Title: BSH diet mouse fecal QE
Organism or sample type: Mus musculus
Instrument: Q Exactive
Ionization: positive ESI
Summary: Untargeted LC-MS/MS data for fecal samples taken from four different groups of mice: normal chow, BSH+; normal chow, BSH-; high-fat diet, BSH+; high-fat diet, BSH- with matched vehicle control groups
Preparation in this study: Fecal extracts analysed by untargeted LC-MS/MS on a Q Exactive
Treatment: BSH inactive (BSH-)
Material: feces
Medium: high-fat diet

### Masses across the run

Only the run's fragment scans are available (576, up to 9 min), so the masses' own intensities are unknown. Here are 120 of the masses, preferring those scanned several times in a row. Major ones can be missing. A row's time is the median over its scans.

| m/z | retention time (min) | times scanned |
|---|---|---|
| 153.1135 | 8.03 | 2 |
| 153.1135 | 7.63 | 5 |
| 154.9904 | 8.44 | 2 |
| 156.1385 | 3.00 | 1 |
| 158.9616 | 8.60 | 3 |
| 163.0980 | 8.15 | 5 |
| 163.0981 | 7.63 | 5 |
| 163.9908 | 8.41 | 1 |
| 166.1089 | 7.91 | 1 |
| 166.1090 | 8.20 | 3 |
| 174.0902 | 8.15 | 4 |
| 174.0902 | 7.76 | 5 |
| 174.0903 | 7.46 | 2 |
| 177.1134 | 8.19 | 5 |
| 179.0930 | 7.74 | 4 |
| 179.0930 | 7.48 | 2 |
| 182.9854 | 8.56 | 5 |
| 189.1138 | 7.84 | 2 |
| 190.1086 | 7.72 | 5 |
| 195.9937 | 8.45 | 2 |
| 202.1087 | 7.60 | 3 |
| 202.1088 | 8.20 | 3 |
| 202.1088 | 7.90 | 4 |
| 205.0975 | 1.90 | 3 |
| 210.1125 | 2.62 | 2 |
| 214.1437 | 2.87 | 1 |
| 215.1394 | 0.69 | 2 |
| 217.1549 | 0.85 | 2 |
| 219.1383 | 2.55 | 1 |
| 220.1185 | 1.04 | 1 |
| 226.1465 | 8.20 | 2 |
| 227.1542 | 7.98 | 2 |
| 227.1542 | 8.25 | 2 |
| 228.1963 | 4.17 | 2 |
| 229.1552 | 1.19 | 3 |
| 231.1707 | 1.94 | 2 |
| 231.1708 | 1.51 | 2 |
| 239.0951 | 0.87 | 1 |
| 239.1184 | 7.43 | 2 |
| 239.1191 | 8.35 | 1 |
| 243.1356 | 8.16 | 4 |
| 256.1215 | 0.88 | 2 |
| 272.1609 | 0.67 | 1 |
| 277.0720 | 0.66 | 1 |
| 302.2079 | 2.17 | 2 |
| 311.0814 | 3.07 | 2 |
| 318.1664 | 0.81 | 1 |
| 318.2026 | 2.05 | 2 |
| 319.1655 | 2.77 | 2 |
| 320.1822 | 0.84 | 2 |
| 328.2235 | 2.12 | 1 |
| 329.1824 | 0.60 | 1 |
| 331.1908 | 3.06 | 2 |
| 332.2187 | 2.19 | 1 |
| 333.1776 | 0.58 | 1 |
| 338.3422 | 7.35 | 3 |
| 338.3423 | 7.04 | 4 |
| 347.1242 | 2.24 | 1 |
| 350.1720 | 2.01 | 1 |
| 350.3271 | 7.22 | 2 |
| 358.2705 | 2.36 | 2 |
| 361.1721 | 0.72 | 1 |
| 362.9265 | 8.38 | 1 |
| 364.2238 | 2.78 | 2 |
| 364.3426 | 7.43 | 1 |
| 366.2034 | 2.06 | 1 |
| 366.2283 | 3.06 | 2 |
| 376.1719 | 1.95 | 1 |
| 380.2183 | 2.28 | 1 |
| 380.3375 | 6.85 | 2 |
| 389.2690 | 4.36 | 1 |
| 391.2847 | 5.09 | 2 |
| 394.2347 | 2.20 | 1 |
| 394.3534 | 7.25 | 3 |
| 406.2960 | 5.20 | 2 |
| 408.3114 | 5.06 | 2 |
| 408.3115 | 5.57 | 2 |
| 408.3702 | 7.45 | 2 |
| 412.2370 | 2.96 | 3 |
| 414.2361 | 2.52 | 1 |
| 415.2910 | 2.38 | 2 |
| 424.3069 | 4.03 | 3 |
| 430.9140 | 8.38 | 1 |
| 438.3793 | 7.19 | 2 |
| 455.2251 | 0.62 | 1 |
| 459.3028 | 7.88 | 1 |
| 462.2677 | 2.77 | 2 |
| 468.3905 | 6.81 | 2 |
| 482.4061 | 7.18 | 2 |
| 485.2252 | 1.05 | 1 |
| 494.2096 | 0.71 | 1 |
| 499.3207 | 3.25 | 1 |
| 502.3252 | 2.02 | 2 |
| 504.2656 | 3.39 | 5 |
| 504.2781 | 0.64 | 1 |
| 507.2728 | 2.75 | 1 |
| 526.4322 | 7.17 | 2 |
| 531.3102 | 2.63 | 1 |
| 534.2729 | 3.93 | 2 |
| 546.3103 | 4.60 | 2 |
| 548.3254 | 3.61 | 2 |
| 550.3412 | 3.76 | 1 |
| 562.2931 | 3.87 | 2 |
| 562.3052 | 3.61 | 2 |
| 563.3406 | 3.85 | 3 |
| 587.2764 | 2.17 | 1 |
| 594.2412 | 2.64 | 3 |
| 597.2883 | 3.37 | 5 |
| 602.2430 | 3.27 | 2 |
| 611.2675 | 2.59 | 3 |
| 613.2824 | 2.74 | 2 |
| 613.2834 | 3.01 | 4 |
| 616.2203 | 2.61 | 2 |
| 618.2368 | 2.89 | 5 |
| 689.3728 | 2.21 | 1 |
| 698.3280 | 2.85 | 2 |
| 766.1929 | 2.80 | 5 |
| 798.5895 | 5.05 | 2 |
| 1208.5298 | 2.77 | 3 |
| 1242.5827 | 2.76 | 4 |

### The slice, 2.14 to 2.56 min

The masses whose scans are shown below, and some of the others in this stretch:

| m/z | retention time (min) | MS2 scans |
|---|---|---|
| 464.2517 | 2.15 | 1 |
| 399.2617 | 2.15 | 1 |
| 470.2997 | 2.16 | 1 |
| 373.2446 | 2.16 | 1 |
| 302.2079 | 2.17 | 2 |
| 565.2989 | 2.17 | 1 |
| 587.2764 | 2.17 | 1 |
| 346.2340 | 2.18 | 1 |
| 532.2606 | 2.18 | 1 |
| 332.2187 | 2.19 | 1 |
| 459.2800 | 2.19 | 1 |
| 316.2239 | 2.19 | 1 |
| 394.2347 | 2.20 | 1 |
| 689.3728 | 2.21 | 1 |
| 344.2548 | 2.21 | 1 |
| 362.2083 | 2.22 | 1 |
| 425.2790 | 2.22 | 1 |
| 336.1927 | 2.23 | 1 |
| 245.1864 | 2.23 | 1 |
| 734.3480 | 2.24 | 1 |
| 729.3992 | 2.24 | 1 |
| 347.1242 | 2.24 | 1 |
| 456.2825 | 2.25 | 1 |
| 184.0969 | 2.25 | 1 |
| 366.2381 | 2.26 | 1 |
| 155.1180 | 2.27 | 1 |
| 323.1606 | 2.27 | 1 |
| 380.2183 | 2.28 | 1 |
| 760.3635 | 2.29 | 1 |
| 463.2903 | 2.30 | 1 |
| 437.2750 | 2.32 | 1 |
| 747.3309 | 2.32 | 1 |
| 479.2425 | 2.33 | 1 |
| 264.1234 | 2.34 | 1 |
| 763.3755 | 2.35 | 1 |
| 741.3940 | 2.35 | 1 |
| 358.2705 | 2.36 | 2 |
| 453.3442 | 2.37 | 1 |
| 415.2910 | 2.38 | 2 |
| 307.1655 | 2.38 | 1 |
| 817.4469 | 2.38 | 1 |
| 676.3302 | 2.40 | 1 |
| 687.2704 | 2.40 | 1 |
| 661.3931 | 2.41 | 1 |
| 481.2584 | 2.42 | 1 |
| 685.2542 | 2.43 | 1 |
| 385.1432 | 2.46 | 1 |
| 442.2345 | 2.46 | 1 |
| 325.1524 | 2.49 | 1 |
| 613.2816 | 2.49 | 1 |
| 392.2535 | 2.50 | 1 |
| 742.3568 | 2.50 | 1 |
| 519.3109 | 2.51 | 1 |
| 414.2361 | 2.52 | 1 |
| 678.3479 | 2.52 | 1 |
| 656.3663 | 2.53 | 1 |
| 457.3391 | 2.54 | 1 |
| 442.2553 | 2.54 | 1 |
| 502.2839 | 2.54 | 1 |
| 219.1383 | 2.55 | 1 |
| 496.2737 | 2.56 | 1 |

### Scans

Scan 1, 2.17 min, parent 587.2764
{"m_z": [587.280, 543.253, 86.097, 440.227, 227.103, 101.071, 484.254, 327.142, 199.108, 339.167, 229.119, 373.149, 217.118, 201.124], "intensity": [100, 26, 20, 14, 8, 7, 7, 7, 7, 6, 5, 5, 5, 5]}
Fragments with one fitting formula: 101.071 C4H9N2O+, 86.097 C5H12N+.

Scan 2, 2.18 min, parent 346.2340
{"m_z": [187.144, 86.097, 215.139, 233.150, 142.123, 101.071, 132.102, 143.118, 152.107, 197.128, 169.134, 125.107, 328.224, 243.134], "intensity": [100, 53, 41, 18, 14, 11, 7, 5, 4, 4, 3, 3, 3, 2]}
Ion C16H32N3O5+, likely [M+H]+ of C16H31N3O5; structure open. Estimated probability 0.97.
Fragment ions: 233.150 C10H21N2O4+; 215.139 C10H19N2O3+; 197.128 C10H17N2O2+; 187.144 C9H19N2O2+; 152.107 C9H14NO+; 143.118 C7H15N2O+; 142.123 C8H16NO+; 132.102 C6H14NO2+; 101.071 C4H9N2O+; 86.097 C5H12N+
Structure candidates for C16H31N3O5 [M+H]+, most likely first: Thr-Ile-Ile, CCC(C)C(NC(=O)C(NC(=O)C(N)C(C)O)C(C)CC)C(=O)O: 13%; Thr-Ile-Leu, CCC(C)C(NC(=O)C(N)C(C)O)C(=O)NC(CC(C)C)C(=O)O: 7%; Thr-Leu-Ile, CCC(C)C(NC(=O)C(CC(C)C)NC(=O)C(N)C(C)O)C(=O)O: 5%; not listed: 75%

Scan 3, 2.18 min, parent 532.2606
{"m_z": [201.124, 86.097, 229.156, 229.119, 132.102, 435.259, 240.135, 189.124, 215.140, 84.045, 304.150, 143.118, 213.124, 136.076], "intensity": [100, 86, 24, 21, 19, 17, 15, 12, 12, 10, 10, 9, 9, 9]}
Fragments with one fitting formula: 143.118 C7H15N2O+, 136.076 C8H10NO+, 132.102 C6H14NO2+, 86.097 C5H12N+, 84.045 C4H6NO+.

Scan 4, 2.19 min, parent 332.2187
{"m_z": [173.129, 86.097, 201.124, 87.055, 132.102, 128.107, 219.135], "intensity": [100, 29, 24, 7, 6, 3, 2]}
Ion C15H30N3O5+, likely [M+H]+ of C15H29N3O5; structure open. Estimated probability 1.00. Class: Carboxylic acids and derivatives.
Fragment ions: 201.124 C9H17N2O3+; 173.129 C8H17N2O2+; 132.102 C6H14NO2+; 87.055 C3H7N2O+; 86.097 C5H12N+
Structure candidates for C15H29N3O5 [M+H]+, most likely first: Ser-Ile-Ile, CCC(C)C(NC(=O)C(NC(=O)C(N)CO)C(C)CC)C(=O)O: 16%; Ser-Ile-Leu, CCC(C)C(NC(=O)C(N)CO)C(=O)NC(CC(C)C)C(=O)O: 10%; Ser-Leu-Leu, CC(C)CC(NC(=O)C(CC(C)C)NC(=O)C(N)CO)C(=O)O: 4%; Ser-Leu-Ile, CCC(C)C(NC(=O)C(CC(C)C)NC(=O)C(N)CO)C(=O)O: 4%; not listed: 66%

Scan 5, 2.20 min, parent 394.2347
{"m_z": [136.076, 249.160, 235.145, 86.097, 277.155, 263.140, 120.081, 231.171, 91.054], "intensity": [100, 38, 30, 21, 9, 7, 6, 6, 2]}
[M+H]+ of C20H31N3O5; a weak lead is Tyr-Leu-Val, CC(C)CC(NC(=O)C(N)Cc1ccc(O)cc1)C(=O)NC(C(=O)O)C(C)C or something close to it. Estimated probability 0.53. Class: Carboxylic acids and derivatives.
Fragment ions: 277.155 C15H21N2O3+; 263.140 C14H19N2O3+; 249.160 C14H21N2O2+; 235.145 C13H19N2O2+; 231.171 C11H23N2O3+; 136.076 C8H10NO+; 120.081 C8H10N+; 86.097 C5H12N+
Structure candidates for C20H31N3O5 [M+H]+, most likely first: Tyr-Leu-Val, CC(C)CC(NC(=O)C(N)Cc1ccc(O)cc1)C(=O)NC(C(=O)O)C(C)C: 35%; Tyr-Ile-Val, CCC(C)C(NC(=O)C(N)Cc1ccc(O)cc1)C(=O)NC(C(=O)O)C(C)C: 5%; Tyr-Val-Leu, CC(C)CC(NC(=O)C(NC(=O)C(N)Cc1ccc(O)cc1)C(C)C)C(=O)O: 4%; not listed: 56%

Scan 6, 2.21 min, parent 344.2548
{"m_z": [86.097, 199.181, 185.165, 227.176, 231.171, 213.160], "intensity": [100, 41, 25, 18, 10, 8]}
[M+H]+ of C17H33N3O4; a weak lead is Val-Leu-Ile, CCC(C)C(NC(=O)C(CC(C)C)NC(=O)C(N)C(C)C)C(=O)O or something close to it. Estimated probability 0.51. Class: Polypeptides.
Fragment ions: 231.171 C11H23N2O3+; 227.176 C12H23N2O2+; 213.160 C11H21N2O2+; 199.181 C11H23N2O+; 185.165 C10H21N2O+; 86.097 C5H12N+

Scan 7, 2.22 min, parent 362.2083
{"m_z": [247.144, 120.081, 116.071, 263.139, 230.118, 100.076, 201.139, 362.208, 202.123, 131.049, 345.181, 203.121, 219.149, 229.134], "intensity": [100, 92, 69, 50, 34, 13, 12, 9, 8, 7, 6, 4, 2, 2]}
[M+H]+ of C19H27N3O4; a weak lead is Val-Phe-Pro, CC(C)C(N)C(=O)NC(Cc1ccccc1)C(=O)N1CCCC1C(=O)O or something close to it. Estimated probability 0.52. Class: Carboxylic acids and derivatives.
Fragment ions: 362.208 C19H28N3O4+ precursor; 345.181 C19H25N2O4+ loss of NH3; 263.139 C14H19N2O3+ loss of C5H9NO; 247.144 C14H19N2O2+; 230.118 C14H16NO2+; 202.123 C13H16NO+; 201.139 C13H17N2+; 131.049 C9H7O+; 120.081 C8H10N+; 116.071 C5H10NO2+; 100.076 C5H10NO+

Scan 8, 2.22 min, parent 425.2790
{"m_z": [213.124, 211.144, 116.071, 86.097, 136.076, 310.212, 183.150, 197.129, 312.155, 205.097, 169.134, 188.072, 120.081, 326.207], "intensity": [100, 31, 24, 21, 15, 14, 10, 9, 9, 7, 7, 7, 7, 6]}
Fragments with one fitting formula: 169.134 C9H17N2O+, 136.076 C8H10NO+, 120.081 C8H10N+, 116.071 C5H10NO2+, 86.097 C5H12N+.

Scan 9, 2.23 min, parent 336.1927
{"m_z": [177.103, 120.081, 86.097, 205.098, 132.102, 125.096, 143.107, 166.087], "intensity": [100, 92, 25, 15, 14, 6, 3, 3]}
Ion C17H26N3O4+, likely [M+H]+ of C17H25N3O4; structure open. Estimated probability 1.00.
Fragment ions: 205.098 C11H13N2O2+; 177.103 C10H13N2O+; 132.102 C6H14NO2+; 125.096 C8H13O+; 120.081 C8H10N+; 86.097 C5H12N+
Structure candidates for C17H25N3O4 [M+H]+, most likely first: Gly-Phe-Leu, CC(C)CC(NC(=O)C(Cc1ccccc1)NC(=O)CN)C(=O)O: 20%; Gly-Phe-Ile, CCC(C)C(NC(=O)C(Cc1ccccc1)NC(=O)CN)C(=O)O: 6%; Phe-Gly-Leu, CC(C)CC(NC(=O)CNC(=O)C(N)Cc1ccccc1)C(=O)O: 3%; not listed: 71%

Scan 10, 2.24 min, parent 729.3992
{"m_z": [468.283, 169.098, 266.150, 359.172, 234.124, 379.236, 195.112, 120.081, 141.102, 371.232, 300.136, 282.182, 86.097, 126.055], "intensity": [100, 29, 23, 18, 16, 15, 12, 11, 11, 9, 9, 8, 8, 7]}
Fragments with one fitting formula: 169.098 C8H13N2O2+, 141.102 C7H13N2O+, 126.055 C6H8NO2+, 120.081 C8H10N+, 86.097 C5H12N+.

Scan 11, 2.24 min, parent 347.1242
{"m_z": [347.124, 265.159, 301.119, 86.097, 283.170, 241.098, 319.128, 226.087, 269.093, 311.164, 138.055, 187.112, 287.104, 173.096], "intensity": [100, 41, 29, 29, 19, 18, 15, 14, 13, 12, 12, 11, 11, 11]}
Probably not a sample metabolite as such: calcium adduct ion, CaC13H25NO7+. Estimated probability 0.54.

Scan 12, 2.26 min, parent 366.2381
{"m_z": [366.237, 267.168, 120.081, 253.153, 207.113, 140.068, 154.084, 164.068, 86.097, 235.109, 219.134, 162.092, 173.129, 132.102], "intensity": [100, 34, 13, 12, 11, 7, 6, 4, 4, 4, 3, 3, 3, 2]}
Appears at about the same time as scan 6, and together they fit one molecule, C17H33N3O4, as [M+H]+ there and [M+Na]+ here. That would make the ion C17H33N3NaO4+.
Fragment ions: 366.237 C17H33N3NaO4+ precursor; 267.168 C12H24N2NaO3+ loss of C5H9NO; 253.153 C11H22N2NaO3+; 219.134 C9H19N2O4+; 173.129 C8H17N2O2+; 164.068 C7H11NNaO2+; 162.092 C10H12NO+; 154.084 C6H13NNaO2+; 140.068 C5H11NNaO2+; 132.102 C6H14NO2+; 120.081 C8H10N+; 86.097 C5H12N+

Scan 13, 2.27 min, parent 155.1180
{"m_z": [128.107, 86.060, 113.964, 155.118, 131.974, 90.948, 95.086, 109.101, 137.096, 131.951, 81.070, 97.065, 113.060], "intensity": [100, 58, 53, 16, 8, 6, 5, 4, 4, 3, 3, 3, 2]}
Ion C8H15N2O+, likely [M+H]+ of C8H14N2O; structure open. Estimated probability 0.90.
Fragment ions: 155.118 C8H15N2O+ precursor; 128.107 C7H14NO+ loss of HCN; 95.086 C7H11+ loss of CH4N2O; 86.060 C4H8NO+ loss of C4H7N
Structure candidates for C8H14N2O [M+H]+, most likely first: 4-propan-2-ylmorpholine-3-carbonitrile, CC(C)N1CCOCC1C#N: 14%; 2-methyl-2-morpholin-4-ylpropanenitrile, CC(C)(C#N)N1CCOCC1: 3%; not listed: 83%

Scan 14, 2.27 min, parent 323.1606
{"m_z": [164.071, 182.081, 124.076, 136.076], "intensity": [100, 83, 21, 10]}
Ion formula probably C16H23N2O5+. Estimated probability 0.51.
Fragment ions: 182.081 C9H12NO3+; 164.071 C9H10NO2+; 136.076 C8H10NO+; 124.076 C7H10NO+

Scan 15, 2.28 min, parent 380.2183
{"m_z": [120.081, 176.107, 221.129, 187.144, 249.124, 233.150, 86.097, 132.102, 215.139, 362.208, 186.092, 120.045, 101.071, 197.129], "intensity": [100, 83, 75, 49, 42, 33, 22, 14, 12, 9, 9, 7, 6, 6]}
[M+H]+ of C19H29N3O5; a weak lead is Phe-Leu-Thr, CC(C)CC(NC(=O)C(N)Cc1ccccc1)C(=O)NC(C(=O)O)C(C)O or something close to it. Estimated probability 0.52.
Fragment ions: 362.208 C19H28N3O4+ loss of H2O; 249.124 C13H17N2O3+; 233.150 C10H21N2O4+; 221.129 C12H17N2O2+; 215.139 C10H19N2O3+; 197.129 C10H17N2O2+; 187.144 C9H19N2O2+; 186.092 C12H12NO+; 176.107 C11H14NO+; 132.102 C6H14NO2+; 120.081 C8H10N+; 120.045 C7H6NO+; 101.071 C4H9N2O+; 86.097 C5H12N+

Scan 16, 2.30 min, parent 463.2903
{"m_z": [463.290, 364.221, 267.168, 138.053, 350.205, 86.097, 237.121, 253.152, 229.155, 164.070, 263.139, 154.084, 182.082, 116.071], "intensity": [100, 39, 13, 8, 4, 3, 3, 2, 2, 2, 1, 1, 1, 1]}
Ion C22H40N4NaO5+, likely [M+Na]+ of C22H40N4O5; structure open. Another ion of the same compound would help confirm this. Estimated probability 0.78.
Fragment ions: 463.290 C22H40N4NaO5+ precursor; 364.221 C17H31N3NaO4+ loss of C5H9NO; 350.205 C16H29N3NaO4+; 267.168 C12H24N2NaO3+; 237.121 C10H18N2NaO3+; 229.155 C11H21N2O3+; 138.053 C5H9NNaO2+; 86.097 C5H12N+

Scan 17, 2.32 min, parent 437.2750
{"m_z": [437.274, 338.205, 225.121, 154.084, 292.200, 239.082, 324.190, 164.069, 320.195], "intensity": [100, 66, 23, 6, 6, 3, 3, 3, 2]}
Ion C20H38N4NaO5+, likely [M+Na]+ of C20H38N4O5; structure open. This scan alone may not settle the call. Estimated probability 0.84.
Fragment ions: 437.274 C20H38N4NaO5+ precursor; 338.205 C15H29N3NaO4+ loss of C5H9NO; 292.200 C14H27N3NaO2+; 225.121 C9H18N2NaO3+; 154.084 C6H13NNaO2+

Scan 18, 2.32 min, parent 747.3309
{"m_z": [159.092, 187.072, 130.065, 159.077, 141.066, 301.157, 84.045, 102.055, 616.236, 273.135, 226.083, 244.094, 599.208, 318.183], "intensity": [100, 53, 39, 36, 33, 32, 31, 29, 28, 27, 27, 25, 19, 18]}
Ion formula probably C33H47N8O12+. Estimated probability 0.52.
Fragment ions: 616.236 C27H34N7O10+; 318.183 C17H24N3O3+; 301.157 C20H19N3+•; 273.135 C14H17N4O2+; 187.072 C7H11N2O4+; 159.092 C10H11N2+; 159.077 C6H11N2O3+; 141.066 C6H9N2O2+; 130.065 C9H8N+; 102.055 C4H8NO2+; 84.045 C4H6NO+

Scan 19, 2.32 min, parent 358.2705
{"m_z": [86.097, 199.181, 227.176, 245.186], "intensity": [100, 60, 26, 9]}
Ion C18H36N3O4+, likely [M+H]+ of C18H35N3O4; structure open. Estimated probability 0.99.
Fragment ions: 245.186 C12H25N2O3+; 227.176 C12H23N2O2+; 199.181 C11H23N2O+; 86.097 C5H12N+
Structure candidates for C18H35N3O4 [M+H]+, most likely first: Leu-leu-leu, CC(C)CC(N)C(=O)NC(CC(C)C)C(=O)NC(CC(C)C)C(=O)O: 15%; Ile-Ile-Ile, CCC(C)C(N)C(=O)NC(C(=O)NC(C(=O)O)C(C)CC)C(C)CC: 4%; not listed: 81%

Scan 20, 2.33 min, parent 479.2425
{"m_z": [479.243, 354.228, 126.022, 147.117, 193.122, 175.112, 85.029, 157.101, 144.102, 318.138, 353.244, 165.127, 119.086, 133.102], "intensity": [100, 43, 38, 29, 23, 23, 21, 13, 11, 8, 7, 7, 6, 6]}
Tentative formulas, best first: C21H39N2O8S+, score 0.61. Under C21H39N2O8S+: assigned product ions: 354.228 C19H32NO5+, 353.244 C19H33N2O4+, 318.138 C14H24NO5S+, 193.122 C12H17O2+, 175.112 C12H15O+, 165.127 C11H17O+, 157.101 C12H13+, 147.117 C11H15+, 144.102 C7H14NO2+, 133.102 C10H13+, 126.022 C2H8NO3S+, 119.086 C9H11+, 85.029 C4H5O2+.

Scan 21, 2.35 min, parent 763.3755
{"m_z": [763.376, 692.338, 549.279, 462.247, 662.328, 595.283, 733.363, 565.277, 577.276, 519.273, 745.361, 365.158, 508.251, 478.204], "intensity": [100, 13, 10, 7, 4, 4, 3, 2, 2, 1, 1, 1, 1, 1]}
Ion C36H52N8NaO9+, likely [M+Na]+ of C36H52N8O9; structure open. Estimated probability 0.90. Class: Polypeptides. Another ion of the same compound would help confirm this.
Fragment ions: 763.376 C36H52N8NaO9+ precursor; 733.363 C35H50N8NaO8+ loss of CH2O

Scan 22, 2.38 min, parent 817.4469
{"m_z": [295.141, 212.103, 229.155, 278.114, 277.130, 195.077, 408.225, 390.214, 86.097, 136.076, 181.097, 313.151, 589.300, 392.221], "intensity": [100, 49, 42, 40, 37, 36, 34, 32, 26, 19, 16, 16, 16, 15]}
Ion formula probably C39H61N8O11+. Estimated probability 0.65.
Fragment ions: 392.221 C21H26N7O+; 295.141 C13H19N4O4+; 277.130 C13H17N4O3+; 229.155 C11H21N2O3+; 212.103 C9H14N3O3+; 195.077 C9H11N2O3+; 181.097 C9H13N2O2+; 136.076 C8H10NO+; 86.097 C5H12N+

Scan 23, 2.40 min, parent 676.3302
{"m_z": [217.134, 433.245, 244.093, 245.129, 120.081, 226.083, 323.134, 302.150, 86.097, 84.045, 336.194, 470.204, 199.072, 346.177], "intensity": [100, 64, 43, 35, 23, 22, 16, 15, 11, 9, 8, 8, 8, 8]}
Fragments with one fitting formula: 120.081 C8H10N+, 86.097 C5H12N+, 84.045 C4H6NO+.

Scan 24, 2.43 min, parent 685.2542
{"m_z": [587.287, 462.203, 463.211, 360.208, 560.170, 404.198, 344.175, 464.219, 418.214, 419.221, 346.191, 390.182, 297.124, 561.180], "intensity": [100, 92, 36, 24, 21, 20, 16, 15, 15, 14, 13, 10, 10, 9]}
Ion C33H41N4O10S+, likely [M+H]+ of C33H40N4O10S; structure open. Estimated probability 0.77.
Fragment ions: 587.287 C33H39N4O6+ loss of H2O4S; 561.180 C28H33O10S+; 560.170 C26H30N3O9S+; 464.219 C26H30N3O5+; 462.203 C26H28N3O5+; 418.214 C25H28N3O3+; 404.198 C24H26N3O3+; 390.182 C23H24N3O3+; 360.208 C23H26N3O+; 346.191 C22H24N3O+
Structure candidates for C33H40N4O10S [M+H]+, most likely first: CCC1=C(C)C(=CC2=NC(=Cc3[nH]c(CC4NC(=O)C(C)=C4C(C)OS(=O)(=O)O)c(C)c3CCC(=O)O)C(CCC(=O)O)=C2C)NC1=O (in silico): 10%; not listed: 90%

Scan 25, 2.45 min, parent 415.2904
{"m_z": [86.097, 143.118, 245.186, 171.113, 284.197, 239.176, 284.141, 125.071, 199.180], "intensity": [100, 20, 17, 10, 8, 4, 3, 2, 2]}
Ion C20H39N4O5+, likely [M+H]+ of C20H38N4O5; structure open. Estimated probability 0.99. Class: Polypeptides.
Fragment ions: 284.197 C14H26N3O3+; 245.186 C12H25N2O3+; 171.113 C8H15N2O2+; 143.118 C7H15N2O+; 86.097 C5H12N+

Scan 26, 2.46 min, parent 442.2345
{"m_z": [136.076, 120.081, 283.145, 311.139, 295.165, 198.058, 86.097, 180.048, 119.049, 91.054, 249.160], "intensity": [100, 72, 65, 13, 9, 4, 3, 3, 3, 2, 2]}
Ion C24H32N3O5+, likely [M+H]+ of C24H31N3O5; structure open. Estimated probability 0.99. Class: Carboxylic acids and derivatives.
Fragment ions: 311.139 C18H19N2O3+; 295.165 C15H23N2O4+; 283.145 C17H19N2O2+; 136.076 C8H10NO+; 120.081 C8H10N+
Structure candidates for C24H31N3O5 [M+H]+, most likely first: Tyr-Phe-Leu, CC(C)CC(NC(=O)C(Cc1ccccc1)NC(=O)C(N)Cc1ccc(O)cc1)C(=O)O: 9%; Phe-Tyr-Leu, CC(C)CC(NC(=O)C(Cc1ccc(O)cc1)NC(=O)C(N)Cc1ccccc1)C(=O)O: 8%; Phe-Tyr-Ile, CCC(C)C(NC(=O)C(Cc1ccc(O)cc1)NC(=O)C(N)Cc1ccccc1)C(=O)O: 6%; Tyr-Phe-Ile, CCC(C)C(NC(=O)C(Cc1ccccc1)NC(=O)C(N)Cc1ccc(O)cc1)C(=O)O: 4%; not listed: 73%

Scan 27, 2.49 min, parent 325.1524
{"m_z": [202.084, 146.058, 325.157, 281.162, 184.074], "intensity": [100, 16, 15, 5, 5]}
Ion C17H22N2NaO3+, likely [M+Na]+ of C17H22N2O3; structure open. Estimated probability 0.73.
Fragment ions: 281.162 C16H22N2NaO+ loss of CO2; 202.084 C10H13NNaO2+; 146.058 C7H9NNaO+

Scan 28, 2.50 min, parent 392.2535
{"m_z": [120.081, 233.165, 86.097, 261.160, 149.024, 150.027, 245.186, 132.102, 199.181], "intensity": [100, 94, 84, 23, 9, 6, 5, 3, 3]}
[M+H]+ of C21H33N3O4; a weak lead is Phe-Leu-Ile, CCC(C)C(NC(=O)C(CC(C)C)NC(=O)C(N)Cc1ccccc1)C(=O)O or something close to it. Estimated probability 0.52. Class: Polypeptides.
Fragment ions: 261.160 C15H21N2O2+; 245.186 C12H25N2O3+; 233.165 C14H21N2O+; 149.024 C8H5O3+; 120.081 C8H10N+; 86.097 C5H12N+

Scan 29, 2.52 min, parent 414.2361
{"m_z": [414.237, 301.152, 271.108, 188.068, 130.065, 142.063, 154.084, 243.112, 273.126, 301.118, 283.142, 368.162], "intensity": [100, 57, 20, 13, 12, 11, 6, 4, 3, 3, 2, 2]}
Comes out with scan 28, and together they fit one molecule, C21H33N3O4, as [M+H]+ there and [M+Na]+ here. [M+Na]+ of C21H33N3O4; a weak lead is Phe-Leu-Ile, CCC(C)C(NC(=O)C(CC(C)C)NC(=O)C(N)Cc1ccccc1)C(=O)O or something close to it. Estimated probability 0.52.
Fragment ions: 414.237 C21H33N3NaO4+ precursor; 301.152 C15H22N2NaO3+; 283.142 C15H20N2NaO2+; 243.112 C14H15N2O2+; 188.068 C9H11NNaO2+; 154.084 C6H13NNaO2+; 142.063 C8H9NNa+; 130.065 C9H8N+

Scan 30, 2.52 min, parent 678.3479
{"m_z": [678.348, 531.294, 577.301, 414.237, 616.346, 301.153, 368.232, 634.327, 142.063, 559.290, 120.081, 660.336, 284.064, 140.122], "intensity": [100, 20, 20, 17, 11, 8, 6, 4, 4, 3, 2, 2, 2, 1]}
Ion formula probably C34H49N5NaO8+. Estimated probability 0.76.
Fragment ions: 678.348 C34H49N5NaO8+ precursor; 660.336 C34H47N5NaO7+ loss of H2O; 616.346 C33H47N5NaO5+ loss of CH2O3; 368.232 C20H31N3NaO2+; 301.153 C15H22N2NaO3+; 142.063 C8H9NNa+; 120.081 C8H10N+
Structure candidates for C34H49N5O8 [M+Na]+, most likely first: CCC(C)C(NC(=O)C(CCCCN)NC(=O)c1cc(O)ccc1O)C(=O)NC(Cc1ccccc1)C(=O)NC(CC(C)C)C(=O)O: 13%; CCC(C)C(NC(=O)C(Cc1ccccc1)NC(=O)C(NC(=O)C(CCCCN)NC(=O)c1cc(O)ccc1O)C(C)CC)C(=O)O: 9%; CCC(C)C(NC(=O)C(CCCCN)NC(=O)c1cc(O)ccc1O)C(=O)NC(Cc1ccccc1)C(=O)NCCCCCC(=O)O: 7%; not listed: 71%

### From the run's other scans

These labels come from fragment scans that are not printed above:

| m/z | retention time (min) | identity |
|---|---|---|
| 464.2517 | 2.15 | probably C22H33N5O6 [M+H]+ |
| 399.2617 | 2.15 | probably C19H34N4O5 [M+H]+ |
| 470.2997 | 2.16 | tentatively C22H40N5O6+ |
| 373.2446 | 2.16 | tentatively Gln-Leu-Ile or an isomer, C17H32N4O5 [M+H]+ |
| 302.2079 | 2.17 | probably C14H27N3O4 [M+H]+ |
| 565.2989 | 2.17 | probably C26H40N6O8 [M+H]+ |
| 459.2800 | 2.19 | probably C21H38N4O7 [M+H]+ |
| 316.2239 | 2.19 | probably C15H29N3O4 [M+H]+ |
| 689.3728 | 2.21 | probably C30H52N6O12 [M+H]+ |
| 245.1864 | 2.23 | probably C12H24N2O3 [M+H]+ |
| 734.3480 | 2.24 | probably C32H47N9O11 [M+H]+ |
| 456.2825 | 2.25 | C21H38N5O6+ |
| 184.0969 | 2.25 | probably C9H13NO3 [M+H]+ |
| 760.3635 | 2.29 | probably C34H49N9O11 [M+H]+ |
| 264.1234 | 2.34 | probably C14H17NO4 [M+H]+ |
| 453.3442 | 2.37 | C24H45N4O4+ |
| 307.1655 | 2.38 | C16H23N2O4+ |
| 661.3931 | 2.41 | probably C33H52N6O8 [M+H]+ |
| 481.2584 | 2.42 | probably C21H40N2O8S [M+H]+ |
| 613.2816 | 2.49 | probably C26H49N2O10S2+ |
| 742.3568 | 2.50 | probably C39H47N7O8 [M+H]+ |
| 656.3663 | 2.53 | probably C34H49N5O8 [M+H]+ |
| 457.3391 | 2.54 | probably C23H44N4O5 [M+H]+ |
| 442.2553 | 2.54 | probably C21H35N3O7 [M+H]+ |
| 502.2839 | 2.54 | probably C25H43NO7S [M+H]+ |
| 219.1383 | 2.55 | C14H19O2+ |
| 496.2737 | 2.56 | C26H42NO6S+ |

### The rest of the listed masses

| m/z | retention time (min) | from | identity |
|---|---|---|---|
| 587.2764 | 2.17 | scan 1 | no label |
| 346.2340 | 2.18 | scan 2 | probably C16H31N3O5 [M+H]+ |
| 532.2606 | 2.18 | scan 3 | no label |
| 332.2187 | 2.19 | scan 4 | probably C15H29N3O5 [M+H]+ |
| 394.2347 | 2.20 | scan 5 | tentatively Tyr-Leu-Val or an isomer, C20H31N3O5 [M+H]+ |
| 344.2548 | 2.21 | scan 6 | tentatively Val-Leu-Ile or an isomer, C17H33N3O4 [M+H]+ |
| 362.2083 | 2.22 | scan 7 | tentatively Val-Phe-Pro or an isomer, C19H27N3O4 [M+H]+ |
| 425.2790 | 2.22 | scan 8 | no label |
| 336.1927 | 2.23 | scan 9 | probably C17H25N3O4 [M+H]+ |
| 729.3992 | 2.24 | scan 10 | no label |
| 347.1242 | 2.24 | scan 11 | probably a calcium adduct ion |
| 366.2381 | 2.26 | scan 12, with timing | probably [M+Na]+ of the molecule that gives 344.2548 (tentatively Val-Leu-Ile or an isomer) |
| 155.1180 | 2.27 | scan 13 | probably C8H14N2O [M+H]+ |
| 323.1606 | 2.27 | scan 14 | tentatively C16H23N2O5+ |
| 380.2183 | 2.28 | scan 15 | tentatively Phe-Leu-Thr or an isomer, C19H29N3O5 [M+H]+ |
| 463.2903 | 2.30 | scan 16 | probably C22H40N4O5 [M+Na]+ |
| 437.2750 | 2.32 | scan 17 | probably C20H38N4O5 [M+Na]+ |
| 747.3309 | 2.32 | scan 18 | tentatively C33H47N8O12+ |
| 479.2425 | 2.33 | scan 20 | no label |
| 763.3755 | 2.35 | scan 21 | probably C36H52N8O9 [M+Na]+ |
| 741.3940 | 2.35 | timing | probably [M+H]+ of the molecule that gives 763.3755 (C36H52N8O9) |
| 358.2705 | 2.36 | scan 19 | probably C18H35N3O4 [M+H]+ |
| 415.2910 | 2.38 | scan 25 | probably C20H38N4O5 [M+H]+ |
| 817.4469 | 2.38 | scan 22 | tentatively C39H61N8O11+ |
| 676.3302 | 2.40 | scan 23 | no label |
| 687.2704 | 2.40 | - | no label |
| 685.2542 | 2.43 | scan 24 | probably C33H40N4O10S [M+H]+ |
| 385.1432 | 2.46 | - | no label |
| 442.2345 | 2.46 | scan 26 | probably C24H31N3O5 [M+H]+ |
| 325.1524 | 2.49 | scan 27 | probably C17H22N2O3 [M+Na]+ |
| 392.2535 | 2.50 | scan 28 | tentatively Phe-Leu-Ile or an isomer, C21H33N3O4 [M+H]+ |
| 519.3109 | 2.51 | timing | probably [M+NH4]+ of the molecule that gives 502.2839 (C25H43NO7S) |
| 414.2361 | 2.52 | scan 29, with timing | probably [M+Na]+ of the molecule that gives 392.2535 (tentatively Phe-Leu-Ile or an isomer) |
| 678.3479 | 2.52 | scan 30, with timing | probably [M+Na]+ of the molecule that gives 656.3663 (C34H49N5O8) |

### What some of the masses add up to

- At 2.21 min, 2 masses probably come from one molecule, tentatively Val-Leu-Ile or an isomer (C17H33N3O4): 344.2548 [M+H]+ and 366.2381 [M+Na]+.
- At 2.35 min, 2 masses probably come from one molecule, C36H52N8O9: 763.3755 [M+Na]+ and 741.3940 [M+H]+.
- At 2.50 min, 2 masses probably come from one molecule, tentatively Phe-Leu-Ile or an isomer (C21H33N3O4): 392.2535 [M+H]+ and 414.2361 [M+Na]+.
- At 2.53 min, 2 masses probably come from one molecule, C34H49N5O8: 656.3663 [M+H]+ and 678.3479 [M+Na]+.
- At 2.54 min, 2 masses probably come from one molecule, C25H43NO7S: 502.2839 [M+H]+ and 519.3109 [M+NH4]+.